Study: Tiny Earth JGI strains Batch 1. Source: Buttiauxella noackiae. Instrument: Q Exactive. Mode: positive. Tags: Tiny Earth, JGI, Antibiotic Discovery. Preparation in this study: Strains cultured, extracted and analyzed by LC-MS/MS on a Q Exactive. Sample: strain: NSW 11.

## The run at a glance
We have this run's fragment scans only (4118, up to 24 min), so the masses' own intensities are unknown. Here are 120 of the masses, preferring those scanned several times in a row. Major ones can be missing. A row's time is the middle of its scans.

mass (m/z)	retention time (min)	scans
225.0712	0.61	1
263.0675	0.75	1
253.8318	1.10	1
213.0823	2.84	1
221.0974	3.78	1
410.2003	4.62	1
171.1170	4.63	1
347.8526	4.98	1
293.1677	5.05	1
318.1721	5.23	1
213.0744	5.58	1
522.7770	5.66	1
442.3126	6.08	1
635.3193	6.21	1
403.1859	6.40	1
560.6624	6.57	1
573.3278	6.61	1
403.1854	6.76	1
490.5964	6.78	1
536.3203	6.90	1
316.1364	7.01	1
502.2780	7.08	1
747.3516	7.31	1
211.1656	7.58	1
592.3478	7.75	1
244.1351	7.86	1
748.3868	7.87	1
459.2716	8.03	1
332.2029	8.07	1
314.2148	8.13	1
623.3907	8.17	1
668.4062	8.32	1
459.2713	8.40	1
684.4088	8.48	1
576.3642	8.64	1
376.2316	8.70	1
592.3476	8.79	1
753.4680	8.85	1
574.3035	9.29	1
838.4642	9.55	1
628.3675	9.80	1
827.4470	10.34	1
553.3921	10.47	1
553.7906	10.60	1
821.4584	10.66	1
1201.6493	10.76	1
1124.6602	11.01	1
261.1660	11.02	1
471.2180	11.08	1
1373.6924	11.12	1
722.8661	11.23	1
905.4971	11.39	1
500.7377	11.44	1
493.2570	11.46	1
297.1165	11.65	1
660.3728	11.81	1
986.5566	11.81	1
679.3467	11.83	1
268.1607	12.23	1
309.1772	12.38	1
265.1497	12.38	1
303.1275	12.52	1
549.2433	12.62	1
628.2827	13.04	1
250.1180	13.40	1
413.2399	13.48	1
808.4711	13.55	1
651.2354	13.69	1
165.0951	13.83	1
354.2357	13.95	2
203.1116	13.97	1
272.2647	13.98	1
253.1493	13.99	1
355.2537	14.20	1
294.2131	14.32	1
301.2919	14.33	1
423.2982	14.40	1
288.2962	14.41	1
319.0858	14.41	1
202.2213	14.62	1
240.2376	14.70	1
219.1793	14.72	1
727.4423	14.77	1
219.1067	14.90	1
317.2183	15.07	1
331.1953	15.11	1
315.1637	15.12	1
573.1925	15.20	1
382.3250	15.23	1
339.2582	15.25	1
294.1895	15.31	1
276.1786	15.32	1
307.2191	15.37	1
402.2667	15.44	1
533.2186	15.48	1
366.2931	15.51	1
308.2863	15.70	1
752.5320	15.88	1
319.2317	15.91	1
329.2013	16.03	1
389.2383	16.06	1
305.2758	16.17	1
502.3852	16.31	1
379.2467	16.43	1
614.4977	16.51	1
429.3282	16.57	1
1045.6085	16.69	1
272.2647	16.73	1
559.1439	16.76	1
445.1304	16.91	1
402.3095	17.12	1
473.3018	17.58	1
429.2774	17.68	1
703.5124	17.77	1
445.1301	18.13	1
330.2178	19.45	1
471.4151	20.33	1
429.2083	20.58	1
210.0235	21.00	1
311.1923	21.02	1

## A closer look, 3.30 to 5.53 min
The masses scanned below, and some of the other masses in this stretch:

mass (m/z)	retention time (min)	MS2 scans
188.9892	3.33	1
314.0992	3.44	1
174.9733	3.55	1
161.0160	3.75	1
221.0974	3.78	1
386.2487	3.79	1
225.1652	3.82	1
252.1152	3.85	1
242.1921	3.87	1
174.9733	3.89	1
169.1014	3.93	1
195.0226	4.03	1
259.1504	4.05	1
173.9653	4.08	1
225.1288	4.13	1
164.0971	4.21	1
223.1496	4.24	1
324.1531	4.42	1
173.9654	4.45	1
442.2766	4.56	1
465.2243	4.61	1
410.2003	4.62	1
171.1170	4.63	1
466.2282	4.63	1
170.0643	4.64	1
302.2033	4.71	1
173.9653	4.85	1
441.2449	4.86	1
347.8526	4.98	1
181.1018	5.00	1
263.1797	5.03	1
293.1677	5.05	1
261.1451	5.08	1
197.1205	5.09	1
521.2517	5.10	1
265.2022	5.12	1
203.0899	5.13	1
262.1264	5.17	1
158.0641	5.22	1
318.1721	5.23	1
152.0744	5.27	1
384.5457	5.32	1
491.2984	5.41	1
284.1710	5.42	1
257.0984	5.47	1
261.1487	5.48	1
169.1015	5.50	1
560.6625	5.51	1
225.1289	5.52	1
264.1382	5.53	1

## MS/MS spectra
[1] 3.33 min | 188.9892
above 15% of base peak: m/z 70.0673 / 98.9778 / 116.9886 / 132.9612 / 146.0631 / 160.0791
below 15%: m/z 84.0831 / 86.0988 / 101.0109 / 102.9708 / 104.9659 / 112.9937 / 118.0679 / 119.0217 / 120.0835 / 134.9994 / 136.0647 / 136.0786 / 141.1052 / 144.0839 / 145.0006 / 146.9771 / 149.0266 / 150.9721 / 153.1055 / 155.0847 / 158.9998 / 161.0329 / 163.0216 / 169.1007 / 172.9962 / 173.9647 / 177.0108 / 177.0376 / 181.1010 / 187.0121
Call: Reads as chromium adduct ion (CrC4H10N2OCl+). Confidence 0.67.

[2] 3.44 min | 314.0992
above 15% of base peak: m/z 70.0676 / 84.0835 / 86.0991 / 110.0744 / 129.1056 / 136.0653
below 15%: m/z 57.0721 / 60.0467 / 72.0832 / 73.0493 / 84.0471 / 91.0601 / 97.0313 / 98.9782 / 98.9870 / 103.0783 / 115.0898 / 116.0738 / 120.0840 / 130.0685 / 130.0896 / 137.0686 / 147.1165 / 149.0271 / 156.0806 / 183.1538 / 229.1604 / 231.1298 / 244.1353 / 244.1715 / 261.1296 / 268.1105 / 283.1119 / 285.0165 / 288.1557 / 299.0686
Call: Tentative composition C12H16N3O7+. This spectrum alone may not be enough to confirm it. Some main peaks are unassigned, so the spectrum may be mixed.

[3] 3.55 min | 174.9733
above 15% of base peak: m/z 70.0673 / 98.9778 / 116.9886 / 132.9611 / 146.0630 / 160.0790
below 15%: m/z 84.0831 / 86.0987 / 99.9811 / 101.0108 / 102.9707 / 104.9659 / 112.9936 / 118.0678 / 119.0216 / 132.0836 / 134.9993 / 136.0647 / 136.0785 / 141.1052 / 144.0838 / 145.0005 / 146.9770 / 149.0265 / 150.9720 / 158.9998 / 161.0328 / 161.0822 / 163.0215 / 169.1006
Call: Reads as chromium adduct ion (CrC3H8N2OCl+). Confidence 0.51.

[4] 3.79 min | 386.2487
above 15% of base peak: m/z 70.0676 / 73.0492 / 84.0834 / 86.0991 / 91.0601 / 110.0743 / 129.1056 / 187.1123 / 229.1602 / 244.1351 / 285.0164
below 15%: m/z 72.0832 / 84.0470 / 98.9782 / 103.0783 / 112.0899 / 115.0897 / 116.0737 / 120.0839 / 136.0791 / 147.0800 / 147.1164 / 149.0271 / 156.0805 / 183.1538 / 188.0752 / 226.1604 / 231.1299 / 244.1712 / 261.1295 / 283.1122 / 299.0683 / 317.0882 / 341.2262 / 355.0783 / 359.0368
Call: Tentative composition C18H33N4O5+. What was isolated is the M+1 isotope of that ion.

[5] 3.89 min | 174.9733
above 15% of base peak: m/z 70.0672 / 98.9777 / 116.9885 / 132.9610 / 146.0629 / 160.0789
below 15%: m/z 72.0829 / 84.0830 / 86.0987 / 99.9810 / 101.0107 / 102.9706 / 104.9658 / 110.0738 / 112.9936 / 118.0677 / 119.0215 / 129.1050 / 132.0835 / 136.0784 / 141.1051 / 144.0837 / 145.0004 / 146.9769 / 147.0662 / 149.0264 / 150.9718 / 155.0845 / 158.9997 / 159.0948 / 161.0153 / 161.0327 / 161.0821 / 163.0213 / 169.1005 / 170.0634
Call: Reads as chromium adduct ion (CrC3H8N2OCl+). Confidence 0.51.

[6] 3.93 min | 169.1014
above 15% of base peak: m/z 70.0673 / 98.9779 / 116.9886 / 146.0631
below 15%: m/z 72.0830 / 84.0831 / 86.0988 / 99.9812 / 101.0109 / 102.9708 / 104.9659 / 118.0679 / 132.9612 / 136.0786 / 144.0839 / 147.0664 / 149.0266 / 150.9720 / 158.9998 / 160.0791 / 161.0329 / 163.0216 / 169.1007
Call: Tentative composition C13H13+. May be an in-source fragment. Some main peaks are unassigned, so the spectrum may be mixed.

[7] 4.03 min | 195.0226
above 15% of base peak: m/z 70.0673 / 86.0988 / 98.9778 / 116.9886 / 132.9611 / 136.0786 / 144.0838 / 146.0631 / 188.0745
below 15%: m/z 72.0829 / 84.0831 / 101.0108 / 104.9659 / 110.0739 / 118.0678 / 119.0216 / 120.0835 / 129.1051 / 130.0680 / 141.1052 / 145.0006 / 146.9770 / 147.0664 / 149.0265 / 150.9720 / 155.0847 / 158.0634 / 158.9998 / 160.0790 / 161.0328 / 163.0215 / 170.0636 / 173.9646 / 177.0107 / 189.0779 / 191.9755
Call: Tentative composition C8H7N2O2S+. Some main peaks are unassigned, so the spectrum may be mixed.

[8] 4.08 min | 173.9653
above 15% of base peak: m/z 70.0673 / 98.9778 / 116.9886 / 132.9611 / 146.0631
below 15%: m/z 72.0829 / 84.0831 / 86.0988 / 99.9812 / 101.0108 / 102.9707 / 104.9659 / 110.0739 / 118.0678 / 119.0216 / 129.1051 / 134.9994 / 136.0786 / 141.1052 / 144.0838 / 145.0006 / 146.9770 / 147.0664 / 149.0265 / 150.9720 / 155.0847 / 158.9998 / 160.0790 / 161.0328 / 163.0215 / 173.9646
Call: Reads as chromium adduct ion (CrC3H7N2OCl+). Confidence 0.51.

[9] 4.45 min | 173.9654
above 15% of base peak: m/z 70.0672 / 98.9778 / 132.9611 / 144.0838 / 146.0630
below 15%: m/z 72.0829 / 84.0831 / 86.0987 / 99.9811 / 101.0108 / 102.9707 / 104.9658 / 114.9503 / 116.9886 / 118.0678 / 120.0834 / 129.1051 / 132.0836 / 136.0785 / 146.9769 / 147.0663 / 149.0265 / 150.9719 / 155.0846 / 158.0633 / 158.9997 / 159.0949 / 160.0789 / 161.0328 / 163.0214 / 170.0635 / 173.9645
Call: Reads as chromium adduct ion (CrC3H7N2OCl+). Confidence 0.51.

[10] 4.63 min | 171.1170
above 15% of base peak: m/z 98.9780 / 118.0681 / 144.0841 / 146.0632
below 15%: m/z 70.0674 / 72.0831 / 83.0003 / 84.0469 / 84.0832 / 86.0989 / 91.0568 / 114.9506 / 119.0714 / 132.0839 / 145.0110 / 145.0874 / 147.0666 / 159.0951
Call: Tentative composition C13H15+. May be an in-source fragment. Some main peaks are unassigned, so the spectrum may be mixed.

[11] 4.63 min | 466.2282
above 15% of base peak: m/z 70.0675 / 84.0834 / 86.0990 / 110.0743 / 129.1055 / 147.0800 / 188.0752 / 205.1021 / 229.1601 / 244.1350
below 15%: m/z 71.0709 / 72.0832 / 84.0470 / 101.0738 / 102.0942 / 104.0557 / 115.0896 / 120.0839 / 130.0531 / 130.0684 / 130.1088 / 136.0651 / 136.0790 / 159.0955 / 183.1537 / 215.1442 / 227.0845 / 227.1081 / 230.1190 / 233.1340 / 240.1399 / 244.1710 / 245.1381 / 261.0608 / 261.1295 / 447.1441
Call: Ion formula C19H33N5NaO7+; adduct and structure open. Another ion of the same compound would help confirm this. Some main peaks are unassigned, so the spectrum may be mixed.

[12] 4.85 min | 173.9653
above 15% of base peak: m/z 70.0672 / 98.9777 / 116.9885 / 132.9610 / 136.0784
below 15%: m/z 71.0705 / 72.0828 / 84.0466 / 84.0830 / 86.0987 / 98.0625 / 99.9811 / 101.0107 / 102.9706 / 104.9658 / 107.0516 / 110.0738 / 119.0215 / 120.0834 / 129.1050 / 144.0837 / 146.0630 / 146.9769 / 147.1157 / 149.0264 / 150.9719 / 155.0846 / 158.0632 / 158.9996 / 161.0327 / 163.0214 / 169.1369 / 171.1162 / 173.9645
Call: Reads as chromium adduct ion (CrC3H7N2OCl+). Confidence 0.51.

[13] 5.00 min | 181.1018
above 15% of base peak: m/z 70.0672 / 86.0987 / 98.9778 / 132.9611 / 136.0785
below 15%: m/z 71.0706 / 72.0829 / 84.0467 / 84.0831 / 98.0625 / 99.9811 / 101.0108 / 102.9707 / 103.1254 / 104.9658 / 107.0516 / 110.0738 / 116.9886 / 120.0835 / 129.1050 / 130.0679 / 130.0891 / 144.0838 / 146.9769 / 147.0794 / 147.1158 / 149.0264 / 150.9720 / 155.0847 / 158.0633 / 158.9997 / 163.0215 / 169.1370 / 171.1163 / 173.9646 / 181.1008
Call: Tentative composition C14H13+. May be an in-source fragment. Some main peaks are unassigned, so the spectrum may be mixed.

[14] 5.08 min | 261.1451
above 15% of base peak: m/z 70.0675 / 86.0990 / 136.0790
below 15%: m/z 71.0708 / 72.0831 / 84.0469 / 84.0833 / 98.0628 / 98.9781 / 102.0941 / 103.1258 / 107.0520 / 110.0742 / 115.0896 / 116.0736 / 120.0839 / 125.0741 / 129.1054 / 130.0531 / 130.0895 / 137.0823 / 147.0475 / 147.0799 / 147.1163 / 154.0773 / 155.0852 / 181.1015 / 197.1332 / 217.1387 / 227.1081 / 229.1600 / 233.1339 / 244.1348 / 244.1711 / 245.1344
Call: C11H21N2O5+; most likely C11H20N2O5 as [M+H]+. No structure assigned. Some main peaks are unassigned, so the spectrum may be mixed.

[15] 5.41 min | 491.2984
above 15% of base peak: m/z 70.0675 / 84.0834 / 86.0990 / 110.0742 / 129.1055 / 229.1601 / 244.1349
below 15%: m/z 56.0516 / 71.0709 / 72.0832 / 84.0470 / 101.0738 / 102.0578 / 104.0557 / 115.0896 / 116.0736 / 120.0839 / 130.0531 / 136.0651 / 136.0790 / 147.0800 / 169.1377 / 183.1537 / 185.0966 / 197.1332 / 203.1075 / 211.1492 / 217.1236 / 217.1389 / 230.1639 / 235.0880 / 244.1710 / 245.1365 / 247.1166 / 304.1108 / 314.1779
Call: Tentative composition C24H39N6O5+. Another ion of the same compound would help confirm this. Some main peaks are unassigned, so the spectrum may be mixed.

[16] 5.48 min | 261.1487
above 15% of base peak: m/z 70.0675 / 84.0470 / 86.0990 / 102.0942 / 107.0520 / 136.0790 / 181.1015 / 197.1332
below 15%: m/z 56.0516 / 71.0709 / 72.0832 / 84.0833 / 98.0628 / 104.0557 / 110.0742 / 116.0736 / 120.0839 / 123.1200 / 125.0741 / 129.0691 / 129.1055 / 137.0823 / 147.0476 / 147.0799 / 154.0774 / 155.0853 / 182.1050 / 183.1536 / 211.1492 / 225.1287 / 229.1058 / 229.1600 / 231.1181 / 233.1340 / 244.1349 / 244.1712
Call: Precursor loses 2 H2O to 225.1287, CH2O2 + H2O to 197.1332, C5H8O4 to 129.1055. Formula: undetermined. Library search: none.

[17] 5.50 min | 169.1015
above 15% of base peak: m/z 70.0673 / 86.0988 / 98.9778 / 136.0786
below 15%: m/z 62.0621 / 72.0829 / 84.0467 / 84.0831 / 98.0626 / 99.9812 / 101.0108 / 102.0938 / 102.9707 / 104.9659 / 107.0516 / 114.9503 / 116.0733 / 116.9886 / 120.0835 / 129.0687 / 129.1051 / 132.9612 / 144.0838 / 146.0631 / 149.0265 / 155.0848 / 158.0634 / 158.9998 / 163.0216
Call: Tentative composition C13H13+. May be an in-source fragment. Some main peaks are unassigned, so the spectrum may be mixed.

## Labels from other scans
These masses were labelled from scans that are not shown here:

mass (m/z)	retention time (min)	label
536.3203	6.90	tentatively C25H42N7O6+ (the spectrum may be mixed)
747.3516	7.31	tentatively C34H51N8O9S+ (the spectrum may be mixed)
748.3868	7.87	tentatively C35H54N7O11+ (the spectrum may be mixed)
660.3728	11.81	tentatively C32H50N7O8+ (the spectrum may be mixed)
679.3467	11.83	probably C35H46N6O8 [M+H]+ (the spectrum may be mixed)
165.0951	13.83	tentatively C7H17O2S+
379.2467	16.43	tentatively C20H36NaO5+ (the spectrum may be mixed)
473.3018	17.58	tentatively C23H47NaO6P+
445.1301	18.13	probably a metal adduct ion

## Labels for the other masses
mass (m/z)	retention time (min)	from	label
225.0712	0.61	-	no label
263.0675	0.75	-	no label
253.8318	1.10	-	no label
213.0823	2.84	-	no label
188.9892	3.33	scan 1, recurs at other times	probably a chromium adduct ion (perhaps background, or a peak's tail)
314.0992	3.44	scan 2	tentatively C12H16N3O7+ (the spectrum may be mixed)
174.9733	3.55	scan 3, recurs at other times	probably a chromium adduct ion (perhaps background, or a peak's tail)
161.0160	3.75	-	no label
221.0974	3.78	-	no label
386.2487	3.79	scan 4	perhaps an isotope peak of C18H33N4O5+
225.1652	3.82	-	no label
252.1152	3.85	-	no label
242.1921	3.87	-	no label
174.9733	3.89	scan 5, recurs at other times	probably a chromium adduct ion (perhaps background, or a peak's tail)
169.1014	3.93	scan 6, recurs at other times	tentatively C13H13+ (the spectrum may be mixed) (perhaps background, or a peak's tail)
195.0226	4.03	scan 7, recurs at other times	tentatively C8H7N2O2S+ (the spectrum may be mixed) (perhaps background, or a peak's tail)
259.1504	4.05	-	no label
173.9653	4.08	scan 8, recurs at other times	probably a chromium adduct ion (perhaps background, or a peak's tail)
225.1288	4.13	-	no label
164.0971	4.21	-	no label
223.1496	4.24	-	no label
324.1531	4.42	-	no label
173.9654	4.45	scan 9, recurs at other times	probably a chromium adduct ion (perhaps background, or a peak's tail)
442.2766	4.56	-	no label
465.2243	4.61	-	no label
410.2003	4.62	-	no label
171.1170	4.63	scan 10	tentatively C13H15+ (the spectrum may be mixed)
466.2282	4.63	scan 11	probably C19H33N5NaO7+ (the spectrum may be mixed)
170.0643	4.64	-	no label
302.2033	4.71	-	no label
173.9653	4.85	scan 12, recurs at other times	probably a chromium adduct ion (perhaps background, or a peak's tail)
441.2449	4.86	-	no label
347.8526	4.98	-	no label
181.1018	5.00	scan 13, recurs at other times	tentatively C14H13+ (the spectrum may be mixed) (perhaps background, or a peak's tail)
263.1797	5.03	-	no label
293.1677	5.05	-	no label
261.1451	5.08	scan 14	probably C11H20N2O5 [M+H]+ (the spectrum may be mixed)
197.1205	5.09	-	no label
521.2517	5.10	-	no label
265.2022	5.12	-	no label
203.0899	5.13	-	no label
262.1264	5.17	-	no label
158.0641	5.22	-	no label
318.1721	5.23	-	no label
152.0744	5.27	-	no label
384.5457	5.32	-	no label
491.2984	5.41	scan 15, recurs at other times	tentatively C24H39N6O5+ (the spectrum may be mixed) (perhaps background, or a peak's tail)
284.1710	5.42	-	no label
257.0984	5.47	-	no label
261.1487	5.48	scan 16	no label
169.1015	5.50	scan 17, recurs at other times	tentatively C13H13+ (the spectrum may be mixed) (perhaps background, or a peak's tail)
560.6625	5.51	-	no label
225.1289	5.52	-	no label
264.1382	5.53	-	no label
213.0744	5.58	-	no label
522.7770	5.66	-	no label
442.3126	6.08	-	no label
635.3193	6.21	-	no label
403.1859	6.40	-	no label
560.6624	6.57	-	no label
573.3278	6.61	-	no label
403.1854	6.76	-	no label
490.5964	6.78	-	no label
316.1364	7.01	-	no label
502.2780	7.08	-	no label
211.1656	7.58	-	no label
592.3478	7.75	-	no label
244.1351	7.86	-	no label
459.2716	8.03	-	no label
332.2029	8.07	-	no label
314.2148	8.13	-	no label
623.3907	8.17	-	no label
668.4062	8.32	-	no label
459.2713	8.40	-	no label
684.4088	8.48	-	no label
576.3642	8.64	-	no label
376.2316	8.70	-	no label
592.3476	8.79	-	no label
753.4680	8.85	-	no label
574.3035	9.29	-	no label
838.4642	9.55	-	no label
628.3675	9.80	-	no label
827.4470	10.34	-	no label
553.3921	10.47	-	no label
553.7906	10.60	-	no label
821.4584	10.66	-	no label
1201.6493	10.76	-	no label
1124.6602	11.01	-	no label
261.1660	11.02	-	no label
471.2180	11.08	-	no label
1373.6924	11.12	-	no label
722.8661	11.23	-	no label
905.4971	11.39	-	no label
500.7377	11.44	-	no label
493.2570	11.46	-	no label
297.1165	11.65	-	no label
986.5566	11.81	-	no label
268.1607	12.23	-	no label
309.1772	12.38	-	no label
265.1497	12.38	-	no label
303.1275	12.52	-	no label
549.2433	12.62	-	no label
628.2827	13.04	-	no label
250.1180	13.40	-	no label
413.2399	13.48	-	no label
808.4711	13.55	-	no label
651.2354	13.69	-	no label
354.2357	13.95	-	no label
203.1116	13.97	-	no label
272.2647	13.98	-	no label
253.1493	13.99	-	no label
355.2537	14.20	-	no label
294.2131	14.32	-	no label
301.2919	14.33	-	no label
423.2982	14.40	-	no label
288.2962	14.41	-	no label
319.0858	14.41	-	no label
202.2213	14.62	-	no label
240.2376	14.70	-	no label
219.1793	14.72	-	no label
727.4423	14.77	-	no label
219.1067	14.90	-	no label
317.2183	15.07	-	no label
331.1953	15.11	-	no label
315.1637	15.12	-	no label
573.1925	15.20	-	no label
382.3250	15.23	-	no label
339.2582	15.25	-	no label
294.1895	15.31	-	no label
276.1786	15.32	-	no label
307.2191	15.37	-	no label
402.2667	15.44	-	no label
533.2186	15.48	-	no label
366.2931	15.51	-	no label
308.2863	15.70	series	probably an ethoxylated polymer, one of a series with steps of C2H4O
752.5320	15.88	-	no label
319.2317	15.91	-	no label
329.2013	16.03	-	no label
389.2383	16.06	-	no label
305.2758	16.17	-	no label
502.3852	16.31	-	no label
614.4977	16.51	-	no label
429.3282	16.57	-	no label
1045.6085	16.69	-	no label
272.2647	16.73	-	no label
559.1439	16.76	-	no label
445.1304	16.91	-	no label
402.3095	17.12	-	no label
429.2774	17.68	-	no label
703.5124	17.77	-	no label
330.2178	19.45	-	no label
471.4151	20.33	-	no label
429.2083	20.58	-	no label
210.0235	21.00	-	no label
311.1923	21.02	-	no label